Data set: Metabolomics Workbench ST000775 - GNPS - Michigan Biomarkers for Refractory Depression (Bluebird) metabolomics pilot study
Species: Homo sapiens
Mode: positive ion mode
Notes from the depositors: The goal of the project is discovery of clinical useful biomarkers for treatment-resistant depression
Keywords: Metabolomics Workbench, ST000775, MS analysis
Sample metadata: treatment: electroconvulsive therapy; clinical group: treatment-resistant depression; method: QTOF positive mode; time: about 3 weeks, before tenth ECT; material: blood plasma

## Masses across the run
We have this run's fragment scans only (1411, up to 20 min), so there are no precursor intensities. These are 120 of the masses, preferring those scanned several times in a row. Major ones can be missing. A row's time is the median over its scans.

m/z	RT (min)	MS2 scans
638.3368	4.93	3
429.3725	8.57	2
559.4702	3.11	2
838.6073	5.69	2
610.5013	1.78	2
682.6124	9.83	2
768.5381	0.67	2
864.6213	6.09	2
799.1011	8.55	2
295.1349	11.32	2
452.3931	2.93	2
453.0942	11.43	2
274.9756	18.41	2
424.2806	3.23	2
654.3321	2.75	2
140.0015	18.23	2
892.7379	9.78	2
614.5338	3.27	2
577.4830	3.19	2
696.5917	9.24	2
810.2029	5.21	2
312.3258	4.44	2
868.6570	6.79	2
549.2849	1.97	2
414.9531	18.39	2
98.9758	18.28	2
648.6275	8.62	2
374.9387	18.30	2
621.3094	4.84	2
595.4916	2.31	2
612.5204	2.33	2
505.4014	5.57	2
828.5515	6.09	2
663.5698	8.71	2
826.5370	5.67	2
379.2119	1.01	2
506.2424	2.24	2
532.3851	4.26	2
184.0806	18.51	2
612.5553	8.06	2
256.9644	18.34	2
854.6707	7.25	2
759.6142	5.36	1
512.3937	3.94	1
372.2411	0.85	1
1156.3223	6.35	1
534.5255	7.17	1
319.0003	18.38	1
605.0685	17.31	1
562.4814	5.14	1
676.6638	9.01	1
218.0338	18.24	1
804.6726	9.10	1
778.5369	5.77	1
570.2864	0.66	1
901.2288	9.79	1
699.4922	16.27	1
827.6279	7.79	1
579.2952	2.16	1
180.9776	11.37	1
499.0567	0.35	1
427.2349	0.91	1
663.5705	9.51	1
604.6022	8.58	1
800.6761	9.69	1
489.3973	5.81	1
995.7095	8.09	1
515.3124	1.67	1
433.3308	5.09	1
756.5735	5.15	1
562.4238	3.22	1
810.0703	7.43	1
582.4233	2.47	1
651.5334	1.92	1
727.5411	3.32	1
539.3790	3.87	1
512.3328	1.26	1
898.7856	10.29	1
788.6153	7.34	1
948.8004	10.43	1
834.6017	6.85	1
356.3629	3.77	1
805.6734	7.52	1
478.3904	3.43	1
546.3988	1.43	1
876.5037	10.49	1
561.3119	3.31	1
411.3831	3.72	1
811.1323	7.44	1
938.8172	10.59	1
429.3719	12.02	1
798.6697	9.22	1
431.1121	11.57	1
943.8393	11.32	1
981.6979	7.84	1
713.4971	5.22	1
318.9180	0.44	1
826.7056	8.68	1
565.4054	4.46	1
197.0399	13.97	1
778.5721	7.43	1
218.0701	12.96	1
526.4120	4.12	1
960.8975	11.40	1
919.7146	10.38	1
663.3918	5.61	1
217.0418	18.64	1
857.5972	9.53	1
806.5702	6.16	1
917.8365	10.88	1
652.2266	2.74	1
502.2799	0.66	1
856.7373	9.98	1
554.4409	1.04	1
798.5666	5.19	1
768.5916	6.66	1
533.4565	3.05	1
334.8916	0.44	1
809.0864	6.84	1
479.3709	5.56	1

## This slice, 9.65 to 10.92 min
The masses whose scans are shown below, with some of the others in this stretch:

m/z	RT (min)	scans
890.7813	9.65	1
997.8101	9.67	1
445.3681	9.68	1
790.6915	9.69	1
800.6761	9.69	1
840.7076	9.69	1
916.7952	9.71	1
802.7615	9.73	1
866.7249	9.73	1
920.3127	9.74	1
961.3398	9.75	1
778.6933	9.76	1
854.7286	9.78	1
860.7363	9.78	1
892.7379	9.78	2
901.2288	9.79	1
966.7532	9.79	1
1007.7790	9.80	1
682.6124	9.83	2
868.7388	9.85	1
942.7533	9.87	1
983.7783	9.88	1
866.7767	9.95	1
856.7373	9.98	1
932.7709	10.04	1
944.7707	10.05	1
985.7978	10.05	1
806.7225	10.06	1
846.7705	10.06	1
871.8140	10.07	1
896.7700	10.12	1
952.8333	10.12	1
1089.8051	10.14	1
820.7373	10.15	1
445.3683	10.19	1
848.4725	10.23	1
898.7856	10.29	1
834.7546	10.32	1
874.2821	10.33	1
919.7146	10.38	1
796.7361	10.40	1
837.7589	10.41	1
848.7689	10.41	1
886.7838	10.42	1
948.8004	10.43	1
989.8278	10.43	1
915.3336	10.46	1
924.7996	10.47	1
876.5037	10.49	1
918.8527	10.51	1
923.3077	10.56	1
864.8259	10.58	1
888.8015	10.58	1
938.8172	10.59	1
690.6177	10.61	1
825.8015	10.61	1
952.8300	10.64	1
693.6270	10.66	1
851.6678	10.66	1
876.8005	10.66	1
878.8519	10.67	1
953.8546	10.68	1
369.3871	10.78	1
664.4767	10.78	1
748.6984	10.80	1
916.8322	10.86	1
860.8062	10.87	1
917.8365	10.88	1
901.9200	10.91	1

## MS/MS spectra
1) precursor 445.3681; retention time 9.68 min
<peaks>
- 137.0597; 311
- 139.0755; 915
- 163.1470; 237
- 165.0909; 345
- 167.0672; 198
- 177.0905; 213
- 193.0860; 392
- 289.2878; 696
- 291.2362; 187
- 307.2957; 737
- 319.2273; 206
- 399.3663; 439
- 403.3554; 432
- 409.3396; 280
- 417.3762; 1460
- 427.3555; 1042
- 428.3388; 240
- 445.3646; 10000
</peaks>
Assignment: Mass differences fit CO to 417.3762.

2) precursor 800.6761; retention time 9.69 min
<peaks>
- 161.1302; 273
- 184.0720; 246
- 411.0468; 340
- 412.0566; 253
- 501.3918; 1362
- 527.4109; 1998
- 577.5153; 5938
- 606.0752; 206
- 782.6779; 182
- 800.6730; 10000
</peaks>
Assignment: Tentative composition C48H91NNaO6+. This ion alone may not settle the call. Estimated probability 0.61.
Assigned peaks:
  800.6730 precursor
  577.5153 C35H70NaO4+
  527.4109 C32H56NaO4+
  501.3918 C30H54NaO4+

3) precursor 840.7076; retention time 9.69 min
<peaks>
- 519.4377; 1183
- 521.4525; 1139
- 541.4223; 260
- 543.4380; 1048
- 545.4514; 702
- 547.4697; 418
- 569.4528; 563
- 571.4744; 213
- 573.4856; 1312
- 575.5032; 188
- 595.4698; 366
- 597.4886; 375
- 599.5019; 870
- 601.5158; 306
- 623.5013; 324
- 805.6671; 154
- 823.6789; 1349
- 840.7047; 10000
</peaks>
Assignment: Level 3: TG 50:6 | C53H90O6 | [M+NH4]+. Sum composition; the individual chains are not resolved.
Assigned peaks:
  840.7047 precursor
  823.6789 C53H91O6+ (NH3 lost)
  623.5013 C41H67O4+
  599.5019 C39H67O4+
  597.4886 C39H65O4+
  595.4698 C39H63O4+
  575.5032 C37H67O4+
  573.4856 C37H65O4+
  571.4744 C37H63O4+

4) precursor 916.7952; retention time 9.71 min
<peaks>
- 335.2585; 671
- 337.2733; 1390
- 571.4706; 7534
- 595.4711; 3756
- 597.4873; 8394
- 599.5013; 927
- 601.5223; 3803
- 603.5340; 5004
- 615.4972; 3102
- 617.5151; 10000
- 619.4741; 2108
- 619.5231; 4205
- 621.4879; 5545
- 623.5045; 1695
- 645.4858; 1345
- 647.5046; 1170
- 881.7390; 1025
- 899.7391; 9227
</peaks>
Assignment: C57H106NO7+; most likely C57H102O7 as [M+NH4]+. No structure assigned.

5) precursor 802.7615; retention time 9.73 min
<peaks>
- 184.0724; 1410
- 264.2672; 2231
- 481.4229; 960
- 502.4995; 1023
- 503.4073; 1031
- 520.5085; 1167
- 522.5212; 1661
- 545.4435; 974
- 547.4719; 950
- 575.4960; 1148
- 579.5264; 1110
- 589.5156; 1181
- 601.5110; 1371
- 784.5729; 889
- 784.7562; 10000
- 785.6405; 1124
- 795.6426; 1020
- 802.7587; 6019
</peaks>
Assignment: A weak lead: Cer 52:3;O3, C52H99NO4, [M+H]+. Estimated probability 0.67.
Assigned peaks:
  802.7587 precursor
  784.7562 C52H98NO3+ (H2O lost)
  547.4719 C35H63O4+
  520.5085 C34H66NO2+
  502.4995 C34H64NO+

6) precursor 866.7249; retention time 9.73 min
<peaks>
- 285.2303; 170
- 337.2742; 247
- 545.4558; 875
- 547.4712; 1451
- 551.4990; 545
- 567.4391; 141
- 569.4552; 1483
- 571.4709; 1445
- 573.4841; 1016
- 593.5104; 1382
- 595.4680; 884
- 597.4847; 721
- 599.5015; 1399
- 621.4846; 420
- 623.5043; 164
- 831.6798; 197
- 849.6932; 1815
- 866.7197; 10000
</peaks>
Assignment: triacylglycerol; TG 52:7; C55H92O6; [M+NH4]+. Sum composition; the individual chains are not resolved.
Assigned peaks:
  866.7197 precursor
  623.5043 C41H67O4+
  599.5015 C39H67O4+
  571.4709 C37H63O4+
  569.4552 C37H61O4+
  567.4391 C37H59O4+
  547.4712 C35H63O4+
  545.4558 C35H61O4+
  337.2742 C21H37O3+

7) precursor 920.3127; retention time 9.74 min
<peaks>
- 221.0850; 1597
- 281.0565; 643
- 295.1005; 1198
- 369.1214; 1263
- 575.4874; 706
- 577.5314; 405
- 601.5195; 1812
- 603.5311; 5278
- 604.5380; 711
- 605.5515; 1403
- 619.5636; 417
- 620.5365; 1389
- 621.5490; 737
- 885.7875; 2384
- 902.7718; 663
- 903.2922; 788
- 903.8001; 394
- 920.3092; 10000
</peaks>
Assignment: Likely siloxane background ion. A better scan would help confirm this. Estimated probability 0.93.

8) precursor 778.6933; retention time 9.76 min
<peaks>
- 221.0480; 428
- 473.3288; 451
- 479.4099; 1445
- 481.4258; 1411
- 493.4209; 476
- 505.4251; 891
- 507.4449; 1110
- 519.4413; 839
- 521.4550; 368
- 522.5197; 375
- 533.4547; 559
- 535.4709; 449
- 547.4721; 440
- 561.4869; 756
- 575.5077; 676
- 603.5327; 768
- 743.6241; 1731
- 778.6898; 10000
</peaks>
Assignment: The ion is C48H92NO6+. Estimated probability 1.00. Likely class: Glycerolipids.
Assigned peaks:
  778.6898 precursor
  603.5327 C39H71O4+
  575.5077 C37H67O4+
  561.4869 C36H65O4+
  547.4721 C35H63O4+
  535.4709 C34H63O4+
  533.4547 C34H61O4+
  521.4550 C33H61O4+
  519.4413 C33H59O4+
  505.4251 C32H57O4+
  481.4258 C30H57O4+
  479.4099 C30H55O4+

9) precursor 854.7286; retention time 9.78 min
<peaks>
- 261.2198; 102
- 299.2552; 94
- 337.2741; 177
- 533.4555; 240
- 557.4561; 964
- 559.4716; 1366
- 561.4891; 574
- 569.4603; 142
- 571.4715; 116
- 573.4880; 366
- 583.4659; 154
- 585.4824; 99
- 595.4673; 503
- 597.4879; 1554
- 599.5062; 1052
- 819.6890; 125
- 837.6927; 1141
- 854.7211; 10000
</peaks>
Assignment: C54H96NO6+; most likely C54H92O6 as [M+NH4]+. No structure assigned. Estimated probability 0.98. Likely class: Glycerolipids.
Assigned peaks:
  854.7211 precursor
  819.6890 C54H91O5+ (H2O + NH3 lost)
  599.5062 C39H67O4+
  597.4879 C39H65O4+
  573.4880 C37H65O4+
  571.4715 C37H63O4+
  569.4603 C37H61O4+
  561.4891 C36H65O4+
  559.4716 C36H63O4+
  557.4561 C36H61O4+
  533.4555 C34H61O4+
  337.2741 C21H37O3+

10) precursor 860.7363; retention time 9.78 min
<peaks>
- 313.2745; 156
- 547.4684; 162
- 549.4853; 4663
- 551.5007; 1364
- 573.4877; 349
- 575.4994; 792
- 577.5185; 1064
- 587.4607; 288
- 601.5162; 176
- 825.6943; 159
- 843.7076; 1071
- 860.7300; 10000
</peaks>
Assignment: The ion is C53H98NO7+. A better scan would help confirm this.

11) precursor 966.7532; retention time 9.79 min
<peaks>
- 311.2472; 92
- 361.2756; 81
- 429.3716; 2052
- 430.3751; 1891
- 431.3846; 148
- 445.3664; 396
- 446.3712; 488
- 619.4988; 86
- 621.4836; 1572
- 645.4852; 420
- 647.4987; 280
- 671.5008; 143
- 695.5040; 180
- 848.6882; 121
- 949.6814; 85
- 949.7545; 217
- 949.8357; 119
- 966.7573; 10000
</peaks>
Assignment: triacylglycerol; TG 60:13; C63H96O6; [M+NH4]+.
Assigned peaks:
  966.7573 precursor
  949.7545 C63H99NO5+•
  695.5040 C47H67O4+
  671.5008 C45H67O4+
  645.4852 C43H65O4+
  445.3664 C29H49O3+
  429.3716 C29H49O2+

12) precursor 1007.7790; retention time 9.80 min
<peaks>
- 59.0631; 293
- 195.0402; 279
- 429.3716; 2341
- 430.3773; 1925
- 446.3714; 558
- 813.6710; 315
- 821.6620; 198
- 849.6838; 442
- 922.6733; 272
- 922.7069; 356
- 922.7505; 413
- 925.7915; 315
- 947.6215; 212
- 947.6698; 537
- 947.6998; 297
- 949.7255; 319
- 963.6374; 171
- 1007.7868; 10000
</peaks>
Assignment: Tentative composition C65H103N2O6+. This ion alone may not settle the call. Estimated probability 0.79.
Assigned peaks:
  1007.7868 precursor
  949.7255 C63H97O6+ (C2H6N2 lost)
  947.6998 C62H93NO6+•
  922.7069 C64H92NO3+
  821.6620 C55H85N2O3+
  195.0402 C8H7N2O4+

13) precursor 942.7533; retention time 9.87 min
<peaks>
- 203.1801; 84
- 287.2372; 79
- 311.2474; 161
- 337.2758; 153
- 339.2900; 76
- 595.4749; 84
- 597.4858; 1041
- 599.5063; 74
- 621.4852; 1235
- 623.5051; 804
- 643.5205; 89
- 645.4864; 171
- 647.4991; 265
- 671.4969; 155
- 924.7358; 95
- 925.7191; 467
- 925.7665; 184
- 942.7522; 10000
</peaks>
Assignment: The ion is C61H100NO6+. Estimated probability 0.99. Likely class: Glycerolipids.
Assigned peaks:
  942.7522 precursor
  645.4864 C43H65O4+
  623.5051 C41H67O4+
  599.5063 C39H67O4+
  597.4858 C39H65O4+
  595.4749 C39H63O4+
  339.2900 C21H39O3+
  337.2758 C21H37O3+
  287.2372 C20H31O+
  203.1801 C15H23+

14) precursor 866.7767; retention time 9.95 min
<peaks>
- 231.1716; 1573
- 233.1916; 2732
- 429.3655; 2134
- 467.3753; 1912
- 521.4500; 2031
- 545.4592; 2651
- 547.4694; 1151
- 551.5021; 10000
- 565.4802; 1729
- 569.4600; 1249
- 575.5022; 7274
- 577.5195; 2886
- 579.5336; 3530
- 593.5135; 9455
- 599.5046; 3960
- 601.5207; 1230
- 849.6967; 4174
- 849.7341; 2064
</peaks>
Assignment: Tentative composition C53H104NO7+.

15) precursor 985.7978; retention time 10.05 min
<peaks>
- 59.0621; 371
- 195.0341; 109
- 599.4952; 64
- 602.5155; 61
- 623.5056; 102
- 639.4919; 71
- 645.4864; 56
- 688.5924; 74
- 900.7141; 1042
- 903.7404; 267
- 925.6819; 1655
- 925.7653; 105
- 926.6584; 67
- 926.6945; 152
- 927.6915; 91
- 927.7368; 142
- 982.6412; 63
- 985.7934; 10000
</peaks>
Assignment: The ion is C63H105N2O6+. This ion alone may not settle the call.

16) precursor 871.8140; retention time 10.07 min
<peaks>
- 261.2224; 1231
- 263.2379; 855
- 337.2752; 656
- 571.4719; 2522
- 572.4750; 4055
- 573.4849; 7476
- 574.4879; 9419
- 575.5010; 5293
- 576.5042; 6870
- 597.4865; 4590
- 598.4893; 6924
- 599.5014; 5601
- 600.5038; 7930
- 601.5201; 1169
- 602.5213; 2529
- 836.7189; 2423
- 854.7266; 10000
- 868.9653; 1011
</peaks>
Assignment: Tentative composition C57H107O5+. A better scan would help confirm this. Much of the strong signal is not assigned to this ion.

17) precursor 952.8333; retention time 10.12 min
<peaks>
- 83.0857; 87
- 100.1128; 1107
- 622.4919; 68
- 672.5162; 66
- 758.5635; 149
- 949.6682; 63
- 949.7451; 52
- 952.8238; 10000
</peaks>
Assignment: Small ions: 100.1128 C6H14N+, 83.0857 C6H11+.

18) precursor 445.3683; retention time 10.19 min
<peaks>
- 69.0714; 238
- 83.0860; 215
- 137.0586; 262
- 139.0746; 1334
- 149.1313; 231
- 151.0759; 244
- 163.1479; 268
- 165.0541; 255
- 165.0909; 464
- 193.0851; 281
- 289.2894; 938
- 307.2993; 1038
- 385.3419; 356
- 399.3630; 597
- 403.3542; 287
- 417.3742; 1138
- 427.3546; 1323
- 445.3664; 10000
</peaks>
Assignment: The ion is C29H49O3+. Estimated probability 0.98.
Assigned peaks:
  445.3664 precursor
  417.3742 C28H49O2+ (CO lost)
  399.3630 C28H47O+ (CH2O2 lost)
  307.2993 C21H39O+
  289.2894 C21H37+
  165.0909 C10H13O2+
  165.0541 C9H9O3+
  163.1479 C12H19+
  151.0759 C9H11O2+
  83.0860 C6H11+

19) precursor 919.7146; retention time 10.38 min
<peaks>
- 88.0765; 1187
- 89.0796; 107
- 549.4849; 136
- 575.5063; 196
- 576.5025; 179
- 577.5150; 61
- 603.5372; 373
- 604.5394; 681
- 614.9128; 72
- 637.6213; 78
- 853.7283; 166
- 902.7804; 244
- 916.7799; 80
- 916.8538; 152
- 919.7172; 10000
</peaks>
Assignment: Tentative composition C57H100KO6+. This ion alone may not settle the call.

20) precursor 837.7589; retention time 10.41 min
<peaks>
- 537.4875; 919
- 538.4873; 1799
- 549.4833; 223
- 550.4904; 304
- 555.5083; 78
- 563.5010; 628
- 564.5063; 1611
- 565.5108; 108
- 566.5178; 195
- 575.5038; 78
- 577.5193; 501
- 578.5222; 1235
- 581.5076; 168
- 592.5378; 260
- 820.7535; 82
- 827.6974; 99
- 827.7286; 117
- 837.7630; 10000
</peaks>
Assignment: Tentative composition C51H101N2O6+. This ion alone may not settle the call. Estimated probability 0.65.
Assigned peaks:
  837.7630 precursor
  575.5038 C32H67N2O6+
  566.5178 C35H68NO4+
  563.5010 C31H67N2O6+
  555.5083 C33H67N2O4+
  549.4833 C30H65N2O6+
  538.4873 C33H64NO4+
  537.4875 C34H65O4+

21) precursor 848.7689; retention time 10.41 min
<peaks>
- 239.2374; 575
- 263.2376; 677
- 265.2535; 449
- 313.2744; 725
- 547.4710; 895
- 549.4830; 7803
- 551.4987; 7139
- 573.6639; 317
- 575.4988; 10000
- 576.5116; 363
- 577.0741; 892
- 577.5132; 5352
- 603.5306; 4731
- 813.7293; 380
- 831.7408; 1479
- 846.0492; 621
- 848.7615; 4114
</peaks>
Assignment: Tentative composition C53H102NO6+. This ion alone may not settle the call.

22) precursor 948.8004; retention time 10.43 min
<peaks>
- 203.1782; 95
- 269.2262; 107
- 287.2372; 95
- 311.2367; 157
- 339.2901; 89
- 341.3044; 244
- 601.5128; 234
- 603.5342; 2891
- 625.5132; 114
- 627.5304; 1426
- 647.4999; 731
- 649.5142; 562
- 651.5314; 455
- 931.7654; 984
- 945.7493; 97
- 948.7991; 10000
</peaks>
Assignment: The ion is C61H106NO6+. A better scan would help confirm this.

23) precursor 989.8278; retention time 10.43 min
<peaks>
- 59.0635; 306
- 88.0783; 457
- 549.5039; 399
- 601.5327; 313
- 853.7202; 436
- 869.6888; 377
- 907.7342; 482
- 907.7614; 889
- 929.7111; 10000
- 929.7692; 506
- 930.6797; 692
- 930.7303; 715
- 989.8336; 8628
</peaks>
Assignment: Tentative composition C63H109N2O6+. This ion alone may not settle the call. Much of the strong signal is not assigned to this ion.

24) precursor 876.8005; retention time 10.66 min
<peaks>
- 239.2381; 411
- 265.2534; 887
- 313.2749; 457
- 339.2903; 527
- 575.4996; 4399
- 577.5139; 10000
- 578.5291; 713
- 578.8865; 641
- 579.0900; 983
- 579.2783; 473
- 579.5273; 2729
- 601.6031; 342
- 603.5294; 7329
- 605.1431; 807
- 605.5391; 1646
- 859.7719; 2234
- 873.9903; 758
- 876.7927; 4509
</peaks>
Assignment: Tentative composition C55H106NO6+. This ion alone may not settle the call.

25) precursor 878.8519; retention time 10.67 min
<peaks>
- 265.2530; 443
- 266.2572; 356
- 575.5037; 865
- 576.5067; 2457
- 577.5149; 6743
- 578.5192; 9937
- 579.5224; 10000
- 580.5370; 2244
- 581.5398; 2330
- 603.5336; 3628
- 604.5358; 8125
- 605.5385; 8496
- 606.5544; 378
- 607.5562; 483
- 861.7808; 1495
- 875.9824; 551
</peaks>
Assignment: Tentative composition C56H112NO5+. Much of the strong signal is not assigned to this ion.

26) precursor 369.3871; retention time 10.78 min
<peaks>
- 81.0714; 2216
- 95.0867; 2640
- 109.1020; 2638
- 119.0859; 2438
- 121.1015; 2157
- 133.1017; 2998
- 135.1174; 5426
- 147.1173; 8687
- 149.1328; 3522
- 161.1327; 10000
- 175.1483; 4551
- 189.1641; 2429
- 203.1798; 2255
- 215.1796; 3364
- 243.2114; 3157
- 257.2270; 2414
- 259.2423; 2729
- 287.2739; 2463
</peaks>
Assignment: Small ions: 161.1327 C12H17+, 149.1328 C11H17+, 147.1173 C11H15+, 135.1174 C10H15+, 133.1017 C10H13+, 121.1015 C9H13+, 119.0859 C9H11+, 109.1020 C8H13+.

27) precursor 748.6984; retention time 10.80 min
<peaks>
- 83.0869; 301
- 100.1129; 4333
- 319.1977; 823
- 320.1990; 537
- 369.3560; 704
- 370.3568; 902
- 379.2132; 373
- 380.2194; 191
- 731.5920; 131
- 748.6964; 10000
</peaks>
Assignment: Tentative composition C51H90NO2+. Estimated probability 0.43.

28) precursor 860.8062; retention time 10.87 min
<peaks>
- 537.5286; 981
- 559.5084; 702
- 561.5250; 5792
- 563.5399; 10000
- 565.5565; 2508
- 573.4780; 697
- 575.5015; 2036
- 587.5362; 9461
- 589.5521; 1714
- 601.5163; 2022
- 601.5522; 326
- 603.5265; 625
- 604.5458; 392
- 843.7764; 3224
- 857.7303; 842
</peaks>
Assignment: Tentative composition C55H106NO5+. This ion alone may not settle the call. Estimated probability 0.71.
Assigned peaks:
  575.5015 C37H67O4+
  565.5565 C37H73O3+
  563.5399 C37H71O3+
  561.5250 C37H69O3+
  559.5084 C37H67O3+

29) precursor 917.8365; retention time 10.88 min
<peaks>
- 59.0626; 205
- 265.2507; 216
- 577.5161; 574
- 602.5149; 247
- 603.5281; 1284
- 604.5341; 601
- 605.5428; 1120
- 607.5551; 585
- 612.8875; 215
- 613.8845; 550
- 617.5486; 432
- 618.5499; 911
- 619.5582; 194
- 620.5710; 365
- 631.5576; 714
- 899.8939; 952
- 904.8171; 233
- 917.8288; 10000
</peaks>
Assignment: The ion is C58H110NO6+. The selected precursor is its M+1 isotope peak.

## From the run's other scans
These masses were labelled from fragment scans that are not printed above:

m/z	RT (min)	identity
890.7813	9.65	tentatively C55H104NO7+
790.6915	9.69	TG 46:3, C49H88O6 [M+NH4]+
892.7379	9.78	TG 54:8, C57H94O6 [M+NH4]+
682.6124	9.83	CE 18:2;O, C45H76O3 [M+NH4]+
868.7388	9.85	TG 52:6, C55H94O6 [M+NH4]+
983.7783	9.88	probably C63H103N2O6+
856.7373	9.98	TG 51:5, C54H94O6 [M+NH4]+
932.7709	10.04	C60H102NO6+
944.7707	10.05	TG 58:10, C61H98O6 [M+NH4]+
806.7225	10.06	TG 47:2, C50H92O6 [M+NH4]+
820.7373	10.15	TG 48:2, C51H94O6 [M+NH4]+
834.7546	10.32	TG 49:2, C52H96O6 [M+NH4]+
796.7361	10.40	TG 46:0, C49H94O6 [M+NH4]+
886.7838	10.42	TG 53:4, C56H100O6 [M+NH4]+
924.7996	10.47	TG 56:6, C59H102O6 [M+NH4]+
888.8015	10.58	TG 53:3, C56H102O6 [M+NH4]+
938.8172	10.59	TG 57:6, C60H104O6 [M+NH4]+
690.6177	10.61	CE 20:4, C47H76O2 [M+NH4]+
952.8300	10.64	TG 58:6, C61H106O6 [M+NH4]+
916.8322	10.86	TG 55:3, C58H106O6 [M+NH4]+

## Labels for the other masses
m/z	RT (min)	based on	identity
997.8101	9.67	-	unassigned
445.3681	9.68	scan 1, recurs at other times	unassigned (perhaps background, or a peak's tail)
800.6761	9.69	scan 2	tentatively C48H91NNaO6+
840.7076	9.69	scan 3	TG 50:6, C53H90O6 [M+NH4]+
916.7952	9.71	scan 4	probably C57H102O7 [M+NH4]+
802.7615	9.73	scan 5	tentatively Cer 52:3;O3, C52H99NO4 [M+H]+
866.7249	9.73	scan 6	TG 52:7, C55H92O6 [M+NH4]+
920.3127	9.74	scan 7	probably a siloxane background ion
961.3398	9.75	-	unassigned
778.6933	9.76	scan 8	C48H92NO6+
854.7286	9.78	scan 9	probably C54H92O6 [M+NH4]+
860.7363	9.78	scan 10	probably C53H98NO7+
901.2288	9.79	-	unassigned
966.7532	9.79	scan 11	TG 60:13, C63H96O6 [M+NH4]+
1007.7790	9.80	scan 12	tentatively C65H103N2O6+
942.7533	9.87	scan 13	C61H100NO6+
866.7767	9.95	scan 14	tentatively C53H104NO7+
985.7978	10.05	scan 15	probably C63H105N2O6+
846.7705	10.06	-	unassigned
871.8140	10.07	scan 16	tentatively C57H107O5+ (the spectrum may be mixed)
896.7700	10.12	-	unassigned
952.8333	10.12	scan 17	unassigned
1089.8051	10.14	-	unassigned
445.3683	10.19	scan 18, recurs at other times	C29H49O3+ (perhaps background, or a peak's tail)
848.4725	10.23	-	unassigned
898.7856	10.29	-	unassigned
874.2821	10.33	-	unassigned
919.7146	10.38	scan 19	tentatively C57H100KO6+
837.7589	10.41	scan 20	tentatively C51H101N2O6+
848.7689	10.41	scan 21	tentatively C53H102NO6+
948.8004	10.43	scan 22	probably C61H106NO6+
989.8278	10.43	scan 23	tentatively C63H109N2O6+ (the spectrum may be mixed)
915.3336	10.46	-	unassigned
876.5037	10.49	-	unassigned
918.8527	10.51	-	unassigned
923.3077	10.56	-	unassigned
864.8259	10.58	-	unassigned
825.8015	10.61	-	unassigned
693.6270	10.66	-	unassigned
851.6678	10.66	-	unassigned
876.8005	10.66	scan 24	tentatively C55H106NO6+
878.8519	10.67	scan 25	tentatively C56H112NO5+ (the spectrum may be mixed)
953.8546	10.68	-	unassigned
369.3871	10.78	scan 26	unassigned
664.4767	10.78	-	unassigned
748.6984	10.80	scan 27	tentatively C51H90NO2+
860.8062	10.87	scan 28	tentatively C55H106NO5+
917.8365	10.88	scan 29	perhaps an isotope peak of C58H110NO6+
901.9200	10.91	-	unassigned